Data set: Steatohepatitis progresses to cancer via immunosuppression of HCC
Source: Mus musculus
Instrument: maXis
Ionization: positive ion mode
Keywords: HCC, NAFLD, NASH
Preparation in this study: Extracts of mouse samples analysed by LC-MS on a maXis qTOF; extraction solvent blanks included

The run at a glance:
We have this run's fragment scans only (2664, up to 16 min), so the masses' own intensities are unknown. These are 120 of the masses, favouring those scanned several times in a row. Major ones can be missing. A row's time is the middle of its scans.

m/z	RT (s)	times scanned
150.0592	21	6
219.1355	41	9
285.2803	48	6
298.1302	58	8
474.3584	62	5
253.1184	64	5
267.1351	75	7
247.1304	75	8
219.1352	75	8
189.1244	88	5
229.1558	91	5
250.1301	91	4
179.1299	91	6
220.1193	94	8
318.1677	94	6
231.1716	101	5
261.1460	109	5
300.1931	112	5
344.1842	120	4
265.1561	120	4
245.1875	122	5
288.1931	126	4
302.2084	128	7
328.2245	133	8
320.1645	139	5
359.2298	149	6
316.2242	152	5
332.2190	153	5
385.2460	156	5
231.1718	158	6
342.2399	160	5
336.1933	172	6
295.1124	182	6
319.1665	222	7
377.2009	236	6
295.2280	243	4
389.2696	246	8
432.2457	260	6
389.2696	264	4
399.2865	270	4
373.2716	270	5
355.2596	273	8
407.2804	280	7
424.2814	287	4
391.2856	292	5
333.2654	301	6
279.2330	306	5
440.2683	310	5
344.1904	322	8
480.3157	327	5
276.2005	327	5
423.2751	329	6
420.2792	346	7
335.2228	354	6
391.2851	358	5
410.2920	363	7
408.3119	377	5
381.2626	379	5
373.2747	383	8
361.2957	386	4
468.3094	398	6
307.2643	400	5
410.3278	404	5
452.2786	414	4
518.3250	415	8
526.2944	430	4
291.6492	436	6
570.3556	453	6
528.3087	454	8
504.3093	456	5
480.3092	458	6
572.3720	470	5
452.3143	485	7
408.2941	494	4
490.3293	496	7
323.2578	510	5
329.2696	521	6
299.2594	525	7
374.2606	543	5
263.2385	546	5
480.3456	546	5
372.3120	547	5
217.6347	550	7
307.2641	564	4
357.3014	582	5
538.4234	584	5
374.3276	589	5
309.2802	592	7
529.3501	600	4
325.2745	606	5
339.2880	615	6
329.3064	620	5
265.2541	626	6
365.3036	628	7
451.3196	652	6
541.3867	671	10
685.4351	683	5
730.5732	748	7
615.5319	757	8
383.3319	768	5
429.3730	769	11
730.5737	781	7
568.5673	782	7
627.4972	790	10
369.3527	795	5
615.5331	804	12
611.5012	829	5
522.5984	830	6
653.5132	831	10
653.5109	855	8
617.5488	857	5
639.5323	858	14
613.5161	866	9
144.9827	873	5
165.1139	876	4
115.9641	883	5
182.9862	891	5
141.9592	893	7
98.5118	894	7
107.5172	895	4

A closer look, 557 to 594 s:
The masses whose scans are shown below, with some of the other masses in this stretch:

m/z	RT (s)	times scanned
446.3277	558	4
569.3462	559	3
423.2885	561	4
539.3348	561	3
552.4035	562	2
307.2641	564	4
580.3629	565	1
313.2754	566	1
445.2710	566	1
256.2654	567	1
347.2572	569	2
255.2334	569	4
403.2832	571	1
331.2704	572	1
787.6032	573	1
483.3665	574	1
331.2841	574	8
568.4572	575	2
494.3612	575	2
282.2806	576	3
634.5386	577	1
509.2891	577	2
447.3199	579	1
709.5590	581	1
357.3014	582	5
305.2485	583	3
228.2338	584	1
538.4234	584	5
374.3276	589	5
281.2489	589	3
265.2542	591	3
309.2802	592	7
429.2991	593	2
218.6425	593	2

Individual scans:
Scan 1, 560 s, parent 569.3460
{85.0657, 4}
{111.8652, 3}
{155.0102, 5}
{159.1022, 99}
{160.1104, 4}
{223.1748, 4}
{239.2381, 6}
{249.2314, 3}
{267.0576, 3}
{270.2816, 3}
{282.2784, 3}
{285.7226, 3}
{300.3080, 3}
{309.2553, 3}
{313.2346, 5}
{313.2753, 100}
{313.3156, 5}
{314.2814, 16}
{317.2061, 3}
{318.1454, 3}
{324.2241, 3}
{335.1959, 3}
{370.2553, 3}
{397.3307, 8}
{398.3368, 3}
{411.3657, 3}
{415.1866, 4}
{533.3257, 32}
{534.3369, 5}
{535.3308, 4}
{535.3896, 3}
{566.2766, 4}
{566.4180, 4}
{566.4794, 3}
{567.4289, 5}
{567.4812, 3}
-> Neutral losses: 2 H2O to 533.3257. Ion C27H54O10P+, likely [M+H]+ of C27H53O10P; structure open. Class: Glycerophospholipids.

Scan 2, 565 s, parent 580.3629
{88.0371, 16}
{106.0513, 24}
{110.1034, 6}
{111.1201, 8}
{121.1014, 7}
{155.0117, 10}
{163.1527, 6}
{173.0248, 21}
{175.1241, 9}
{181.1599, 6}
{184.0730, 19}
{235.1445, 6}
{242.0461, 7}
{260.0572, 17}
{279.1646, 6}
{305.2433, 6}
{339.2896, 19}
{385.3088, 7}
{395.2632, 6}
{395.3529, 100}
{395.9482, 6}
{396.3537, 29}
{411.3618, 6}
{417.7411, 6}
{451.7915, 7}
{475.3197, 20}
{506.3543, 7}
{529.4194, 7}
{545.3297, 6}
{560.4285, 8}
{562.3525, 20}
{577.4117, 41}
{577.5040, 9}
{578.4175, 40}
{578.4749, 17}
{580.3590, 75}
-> Neutral losses: H2O to 562.3525. Likely the lipid LPS 22:1 (C28H54NO9P, [M+H]+).

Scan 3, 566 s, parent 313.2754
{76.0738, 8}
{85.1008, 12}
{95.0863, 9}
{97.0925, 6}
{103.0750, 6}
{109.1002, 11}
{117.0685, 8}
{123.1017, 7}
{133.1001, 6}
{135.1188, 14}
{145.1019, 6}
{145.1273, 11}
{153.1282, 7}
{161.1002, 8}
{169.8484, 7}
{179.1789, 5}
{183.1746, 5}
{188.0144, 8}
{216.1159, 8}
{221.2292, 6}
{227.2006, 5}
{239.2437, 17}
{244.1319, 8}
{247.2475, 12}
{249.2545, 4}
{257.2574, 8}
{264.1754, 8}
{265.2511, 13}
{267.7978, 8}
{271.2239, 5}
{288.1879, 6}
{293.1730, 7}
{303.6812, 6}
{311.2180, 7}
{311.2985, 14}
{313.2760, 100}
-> Ion formula probably C19H37O3+. A better scan would help confirm this.

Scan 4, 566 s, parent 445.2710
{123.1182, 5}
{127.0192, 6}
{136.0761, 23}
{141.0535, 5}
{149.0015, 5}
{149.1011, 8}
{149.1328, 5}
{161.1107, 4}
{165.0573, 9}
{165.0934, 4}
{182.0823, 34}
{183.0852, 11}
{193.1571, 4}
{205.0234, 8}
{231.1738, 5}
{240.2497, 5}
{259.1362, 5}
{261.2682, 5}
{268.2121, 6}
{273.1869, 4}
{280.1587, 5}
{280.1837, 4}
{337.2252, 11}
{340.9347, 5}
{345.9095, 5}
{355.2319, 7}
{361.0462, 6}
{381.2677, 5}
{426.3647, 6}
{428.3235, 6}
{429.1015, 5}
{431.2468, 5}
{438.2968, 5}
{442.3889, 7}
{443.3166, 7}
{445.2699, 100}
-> Fragments with one fitting formula: 149.1328 C11H17+, 123.1182 C9H15+. No confident formula. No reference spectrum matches.

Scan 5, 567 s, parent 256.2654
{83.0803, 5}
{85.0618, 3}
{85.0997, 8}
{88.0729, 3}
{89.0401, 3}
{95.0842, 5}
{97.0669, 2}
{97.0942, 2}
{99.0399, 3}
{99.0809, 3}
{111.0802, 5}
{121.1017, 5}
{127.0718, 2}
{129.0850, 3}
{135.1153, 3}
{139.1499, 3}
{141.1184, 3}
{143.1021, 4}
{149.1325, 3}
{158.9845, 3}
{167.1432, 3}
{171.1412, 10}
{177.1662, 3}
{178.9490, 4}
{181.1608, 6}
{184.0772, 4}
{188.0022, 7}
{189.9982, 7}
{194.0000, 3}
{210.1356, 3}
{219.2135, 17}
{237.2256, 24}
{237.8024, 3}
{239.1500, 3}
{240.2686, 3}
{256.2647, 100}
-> Composition C16H34NO+; not identified further. A better scan would help confirm this.

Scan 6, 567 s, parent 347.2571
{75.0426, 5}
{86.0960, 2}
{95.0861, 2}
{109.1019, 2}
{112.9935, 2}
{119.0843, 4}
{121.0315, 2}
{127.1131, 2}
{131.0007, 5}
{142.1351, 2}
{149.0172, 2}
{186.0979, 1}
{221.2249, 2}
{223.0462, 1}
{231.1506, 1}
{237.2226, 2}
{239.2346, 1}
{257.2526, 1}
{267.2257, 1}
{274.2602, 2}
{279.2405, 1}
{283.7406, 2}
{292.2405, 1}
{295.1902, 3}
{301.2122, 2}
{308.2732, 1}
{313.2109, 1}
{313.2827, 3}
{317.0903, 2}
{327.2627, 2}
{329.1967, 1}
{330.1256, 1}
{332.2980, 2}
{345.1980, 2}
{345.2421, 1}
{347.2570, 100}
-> Fragments with one fitting formula: 127.1131 C8H15O+, 109.1019 C8H13+, 95.0861 C7H11+, 86.0960 C5H12N+. Possible markers: 86.0960 (leucine or isoleucine immonium). No confident formula. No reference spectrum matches.

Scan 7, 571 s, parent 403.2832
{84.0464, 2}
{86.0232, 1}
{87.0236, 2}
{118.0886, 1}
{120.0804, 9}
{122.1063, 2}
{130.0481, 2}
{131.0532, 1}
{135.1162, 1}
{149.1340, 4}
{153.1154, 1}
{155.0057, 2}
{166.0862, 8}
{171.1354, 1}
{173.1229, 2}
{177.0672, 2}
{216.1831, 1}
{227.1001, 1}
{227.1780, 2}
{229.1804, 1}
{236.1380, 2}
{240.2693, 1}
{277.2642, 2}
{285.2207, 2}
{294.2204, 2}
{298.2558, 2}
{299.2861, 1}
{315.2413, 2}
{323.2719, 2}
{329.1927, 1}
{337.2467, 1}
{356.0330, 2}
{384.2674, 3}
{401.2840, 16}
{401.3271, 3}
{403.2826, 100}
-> Fragments with one fitting formula: 149.1340 C11H17+, 86.0232 C3H4NO2+. No confident formula. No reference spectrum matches.

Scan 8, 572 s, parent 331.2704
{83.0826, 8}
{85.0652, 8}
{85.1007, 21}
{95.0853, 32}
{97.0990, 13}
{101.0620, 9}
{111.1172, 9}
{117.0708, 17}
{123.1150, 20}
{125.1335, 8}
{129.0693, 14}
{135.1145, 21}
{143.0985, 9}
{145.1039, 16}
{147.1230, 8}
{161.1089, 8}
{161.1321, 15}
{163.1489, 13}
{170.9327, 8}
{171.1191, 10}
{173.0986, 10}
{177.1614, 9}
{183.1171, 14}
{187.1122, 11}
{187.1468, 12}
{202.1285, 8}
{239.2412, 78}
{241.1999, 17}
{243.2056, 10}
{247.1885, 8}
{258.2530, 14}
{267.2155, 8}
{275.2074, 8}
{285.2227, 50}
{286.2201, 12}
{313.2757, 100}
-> Fragments with one fitting formula: 163.1489 C12H19+, 125.1335 C9H17+, 117.0708 C9H9+, 111.1172 C8H15+, 85.1007 C6H13+. No confident formula. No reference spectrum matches.

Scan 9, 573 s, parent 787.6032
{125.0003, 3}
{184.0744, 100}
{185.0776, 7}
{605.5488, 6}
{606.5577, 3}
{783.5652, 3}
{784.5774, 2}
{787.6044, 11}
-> Composition C44H85NO8P+; not identified further. Class: Glycerophospholipids. The selected precursor is its M+1 isotope peak.

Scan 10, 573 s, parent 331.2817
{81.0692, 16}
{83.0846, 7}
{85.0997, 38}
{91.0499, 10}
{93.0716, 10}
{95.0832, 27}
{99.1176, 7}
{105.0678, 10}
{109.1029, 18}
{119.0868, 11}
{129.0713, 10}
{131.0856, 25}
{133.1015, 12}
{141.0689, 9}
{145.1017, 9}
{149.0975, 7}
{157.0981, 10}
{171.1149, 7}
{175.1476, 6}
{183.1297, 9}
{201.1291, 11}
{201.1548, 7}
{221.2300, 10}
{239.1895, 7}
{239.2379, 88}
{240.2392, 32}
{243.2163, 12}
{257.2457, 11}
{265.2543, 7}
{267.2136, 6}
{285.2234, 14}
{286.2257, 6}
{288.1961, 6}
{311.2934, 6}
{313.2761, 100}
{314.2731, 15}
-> Tentatively the lipid MG 16:0 (C19H38O4, [M+H]+). A better scan would help confirm this.

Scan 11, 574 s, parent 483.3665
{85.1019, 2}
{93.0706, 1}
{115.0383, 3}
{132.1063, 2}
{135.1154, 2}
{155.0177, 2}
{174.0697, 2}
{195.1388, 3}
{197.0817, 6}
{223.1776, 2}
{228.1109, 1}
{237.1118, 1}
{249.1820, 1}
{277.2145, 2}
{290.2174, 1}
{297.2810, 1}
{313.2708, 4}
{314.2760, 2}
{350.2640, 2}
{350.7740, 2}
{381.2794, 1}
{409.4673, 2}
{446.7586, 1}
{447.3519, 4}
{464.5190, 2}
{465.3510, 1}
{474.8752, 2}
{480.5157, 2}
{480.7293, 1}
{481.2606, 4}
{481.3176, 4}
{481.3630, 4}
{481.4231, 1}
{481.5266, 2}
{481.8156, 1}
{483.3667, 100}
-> Fragments with one fitting formula: 93.0706 C7H9+, 85.1019 C6H13+. No confident formula. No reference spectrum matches.

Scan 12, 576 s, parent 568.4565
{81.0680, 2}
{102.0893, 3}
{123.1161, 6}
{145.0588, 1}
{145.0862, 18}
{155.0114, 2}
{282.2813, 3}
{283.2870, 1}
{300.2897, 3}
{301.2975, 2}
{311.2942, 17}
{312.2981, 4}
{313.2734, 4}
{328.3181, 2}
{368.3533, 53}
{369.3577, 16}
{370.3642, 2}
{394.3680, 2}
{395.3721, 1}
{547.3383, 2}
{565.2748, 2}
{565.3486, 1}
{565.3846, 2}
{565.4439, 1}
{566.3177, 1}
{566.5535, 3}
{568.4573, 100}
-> Ion C33H62NO6+, likely [M+H]+ of C33H61NO6; structure open.
Structure candidates for C33H61NO6 [M+H]+, most likely first:
CCCCCCCCCCCCCCCCCC(=O)OCCN1C(C)(C)CC(OC(=O)CCC(=O)O)CC1(C)C (in silico) (21%)
none of these (79%)

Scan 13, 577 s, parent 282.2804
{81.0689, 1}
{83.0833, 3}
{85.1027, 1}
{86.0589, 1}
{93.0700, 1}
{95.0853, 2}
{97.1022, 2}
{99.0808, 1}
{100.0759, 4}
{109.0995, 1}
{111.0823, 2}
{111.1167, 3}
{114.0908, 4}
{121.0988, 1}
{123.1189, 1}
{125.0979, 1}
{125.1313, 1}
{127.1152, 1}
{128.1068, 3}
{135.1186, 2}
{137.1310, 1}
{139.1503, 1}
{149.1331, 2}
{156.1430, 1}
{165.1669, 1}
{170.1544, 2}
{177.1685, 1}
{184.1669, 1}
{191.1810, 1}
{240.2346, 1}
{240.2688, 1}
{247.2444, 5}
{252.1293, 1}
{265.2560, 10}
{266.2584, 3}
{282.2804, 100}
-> Neutral losses: H2O + NH3 to 247.2444, C2H2O to 240.2688. Assigned product ions: 247.2444 C18H31+, 100.0759 C5H10NO+. Ion C18H36NO+, likely [M+H]+ of C18H35NO; structure open.

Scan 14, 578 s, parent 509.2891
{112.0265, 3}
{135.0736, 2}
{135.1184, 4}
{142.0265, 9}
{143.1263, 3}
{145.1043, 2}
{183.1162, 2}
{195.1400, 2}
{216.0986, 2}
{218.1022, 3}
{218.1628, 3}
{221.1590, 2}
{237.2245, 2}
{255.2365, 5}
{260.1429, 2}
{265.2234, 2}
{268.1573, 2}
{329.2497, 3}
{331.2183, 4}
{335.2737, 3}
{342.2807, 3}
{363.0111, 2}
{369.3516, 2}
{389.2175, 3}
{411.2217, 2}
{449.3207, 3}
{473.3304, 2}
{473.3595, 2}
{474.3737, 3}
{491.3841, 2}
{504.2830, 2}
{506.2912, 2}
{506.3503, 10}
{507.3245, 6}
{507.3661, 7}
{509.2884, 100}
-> Ion formula probably C29H42NaO6+. A better scan would help confirm this.

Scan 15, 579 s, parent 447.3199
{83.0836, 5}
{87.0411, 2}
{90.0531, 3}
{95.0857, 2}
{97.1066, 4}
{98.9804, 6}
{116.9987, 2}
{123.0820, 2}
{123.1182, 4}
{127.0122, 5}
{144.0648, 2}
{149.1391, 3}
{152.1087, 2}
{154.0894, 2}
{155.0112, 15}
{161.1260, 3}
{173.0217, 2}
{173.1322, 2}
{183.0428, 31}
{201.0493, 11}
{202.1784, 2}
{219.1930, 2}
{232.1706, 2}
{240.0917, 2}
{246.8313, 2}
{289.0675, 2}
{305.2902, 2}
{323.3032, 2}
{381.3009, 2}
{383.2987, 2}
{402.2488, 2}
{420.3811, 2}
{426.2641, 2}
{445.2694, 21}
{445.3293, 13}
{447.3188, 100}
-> Fragments with one fitting formula: 152.1087 C9H14NO+, 149.1391 C5H17N4O+, 123.1182 C9H15+, 123.0820 C8H11O+, 95.0857 C7H11+. No confident formula. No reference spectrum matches.

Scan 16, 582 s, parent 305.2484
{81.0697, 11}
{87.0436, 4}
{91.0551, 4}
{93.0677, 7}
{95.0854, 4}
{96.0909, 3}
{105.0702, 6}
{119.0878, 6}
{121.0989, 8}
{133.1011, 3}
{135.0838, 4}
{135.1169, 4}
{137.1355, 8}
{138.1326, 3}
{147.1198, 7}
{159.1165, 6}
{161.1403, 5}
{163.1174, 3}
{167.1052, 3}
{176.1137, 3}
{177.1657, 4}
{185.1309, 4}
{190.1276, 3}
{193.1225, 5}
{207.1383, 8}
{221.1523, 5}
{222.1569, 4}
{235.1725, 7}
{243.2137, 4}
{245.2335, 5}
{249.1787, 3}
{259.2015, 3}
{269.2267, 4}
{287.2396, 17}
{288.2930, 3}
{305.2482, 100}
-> Neutral losses: H2O to 287.2396, 2 H2O to 269.2267. Composition C20H33O2+; not identified further.

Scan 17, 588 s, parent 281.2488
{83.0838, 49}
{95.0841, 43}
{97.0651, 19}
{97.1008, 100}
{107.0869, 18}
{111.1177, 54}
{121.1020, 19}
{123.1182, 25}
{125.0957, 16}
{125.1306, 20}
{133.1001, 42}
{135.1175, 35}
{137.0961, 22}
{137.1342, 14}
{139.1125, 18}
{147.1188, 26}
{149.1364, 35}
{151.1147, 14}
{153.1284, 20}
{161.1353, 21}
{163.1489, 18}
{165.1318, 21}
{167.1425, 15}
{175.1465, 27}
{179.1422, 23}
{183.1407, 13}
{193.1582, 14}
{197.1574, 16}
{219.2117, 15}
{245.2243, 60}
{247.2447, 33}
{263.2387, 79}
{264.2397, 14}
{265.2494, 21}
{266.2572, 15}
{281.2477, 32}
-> Neutral losses: H2O to 263.2387. Likely the lipid FA 18:2 (C18H32O2, [M+H]+). A better scan would help confirm this.

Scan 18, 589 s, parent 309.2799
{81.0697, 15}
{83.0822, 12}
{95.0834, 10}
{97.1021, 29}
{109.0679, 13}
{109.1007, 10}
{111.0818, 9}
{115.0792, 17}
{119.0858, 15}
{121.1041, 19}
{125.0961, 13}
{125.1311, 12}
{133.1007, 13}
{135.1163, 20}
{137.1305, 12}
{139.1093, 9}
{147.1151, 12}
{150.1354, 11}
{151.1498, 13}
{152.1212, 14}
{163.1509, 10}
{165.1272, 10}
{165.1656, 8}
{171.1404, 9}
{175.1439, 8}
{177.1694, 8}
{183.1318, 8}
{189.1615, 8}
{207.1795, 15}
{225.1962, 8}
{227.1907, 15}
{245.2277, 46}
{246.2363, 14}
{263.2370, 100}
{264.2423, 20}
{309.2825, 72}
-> Neutral losses: C2H6O to 263.2370. Assigned ions: 263.2370 C18H31O+, 245.2277 C18H29+, 135.1163 C10H15+, 119.0858 C9H11+, 97.1021 C7H13+, 81.0697 C6H9+. Likely the lipid FA 18:2 ethyl ester (C20H36O2, [M+H]+).

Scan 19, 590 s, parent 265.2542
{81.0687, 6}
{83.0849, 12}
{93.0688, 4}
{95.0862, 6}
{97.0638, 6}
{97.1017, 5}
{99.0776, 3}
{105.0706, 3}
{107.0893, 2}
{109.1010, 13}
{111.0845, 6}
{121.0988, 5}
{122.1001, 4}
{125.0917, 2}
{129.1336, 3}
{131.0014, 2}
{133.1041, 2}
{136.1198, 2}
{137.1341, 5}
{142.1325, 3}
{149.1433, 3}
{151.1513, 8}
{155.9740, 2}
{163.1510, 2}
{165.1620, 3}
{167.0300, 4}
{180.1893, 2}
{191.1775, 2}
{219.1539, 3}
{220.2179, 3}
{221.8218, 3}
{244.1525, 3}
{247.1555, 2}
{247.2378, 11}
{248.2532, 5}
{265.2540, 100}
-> Composition C18H33O+; not identified further. May be an in-source fragment.

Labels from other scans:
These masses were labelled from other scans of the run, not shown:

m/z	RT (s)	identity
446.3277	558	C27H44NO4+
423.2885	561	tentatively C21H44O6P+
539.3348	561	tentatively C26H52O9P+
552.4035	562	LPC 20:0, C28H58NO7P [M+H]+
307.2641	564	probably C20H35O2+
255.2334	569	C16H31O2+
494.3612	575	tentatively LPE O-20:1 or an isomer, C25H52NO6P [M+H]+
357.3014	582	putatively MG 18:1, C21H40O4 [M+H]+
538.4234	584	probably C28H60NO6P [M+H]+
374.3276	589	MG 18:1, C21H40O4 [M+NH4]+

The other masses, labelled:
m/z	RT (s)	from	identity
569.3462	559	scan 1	probably C27H53O10P [M+H]+
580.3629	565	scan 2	likely LPS 22:1, C28H54NO9P [M+H]+
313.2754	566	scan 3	tentatively C19H37O3+
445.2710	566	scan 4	unknown
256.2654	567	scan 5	probably C16H34NO+
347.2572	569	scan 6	unknown
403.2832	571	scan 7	unknown
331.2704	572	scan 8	unknown
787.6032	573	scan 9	perhaps an isotope peak of C44H85NO8P+
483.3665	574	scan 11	unknown
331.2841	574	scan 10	tentatively MG 16:0, C19H38O4 [M+H]+
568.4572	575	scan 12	probably C33H61NO6 [M+H]+
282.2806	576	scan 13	probably C18H35NO [M+H]+
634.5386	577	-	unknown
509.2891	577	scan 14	tentatively C29H42NaO6+
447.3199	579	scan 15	unknown
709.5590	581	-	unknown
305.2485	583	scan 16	probably C20H33O2+
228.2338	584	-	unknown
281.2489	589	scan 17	likely FA 18:2, C18H32O2 [M+H]+
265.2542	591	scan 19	probably C18H33O+
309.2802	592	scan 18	likely FA 18:2 ethyl ester, C20H36O2 [M+H]+
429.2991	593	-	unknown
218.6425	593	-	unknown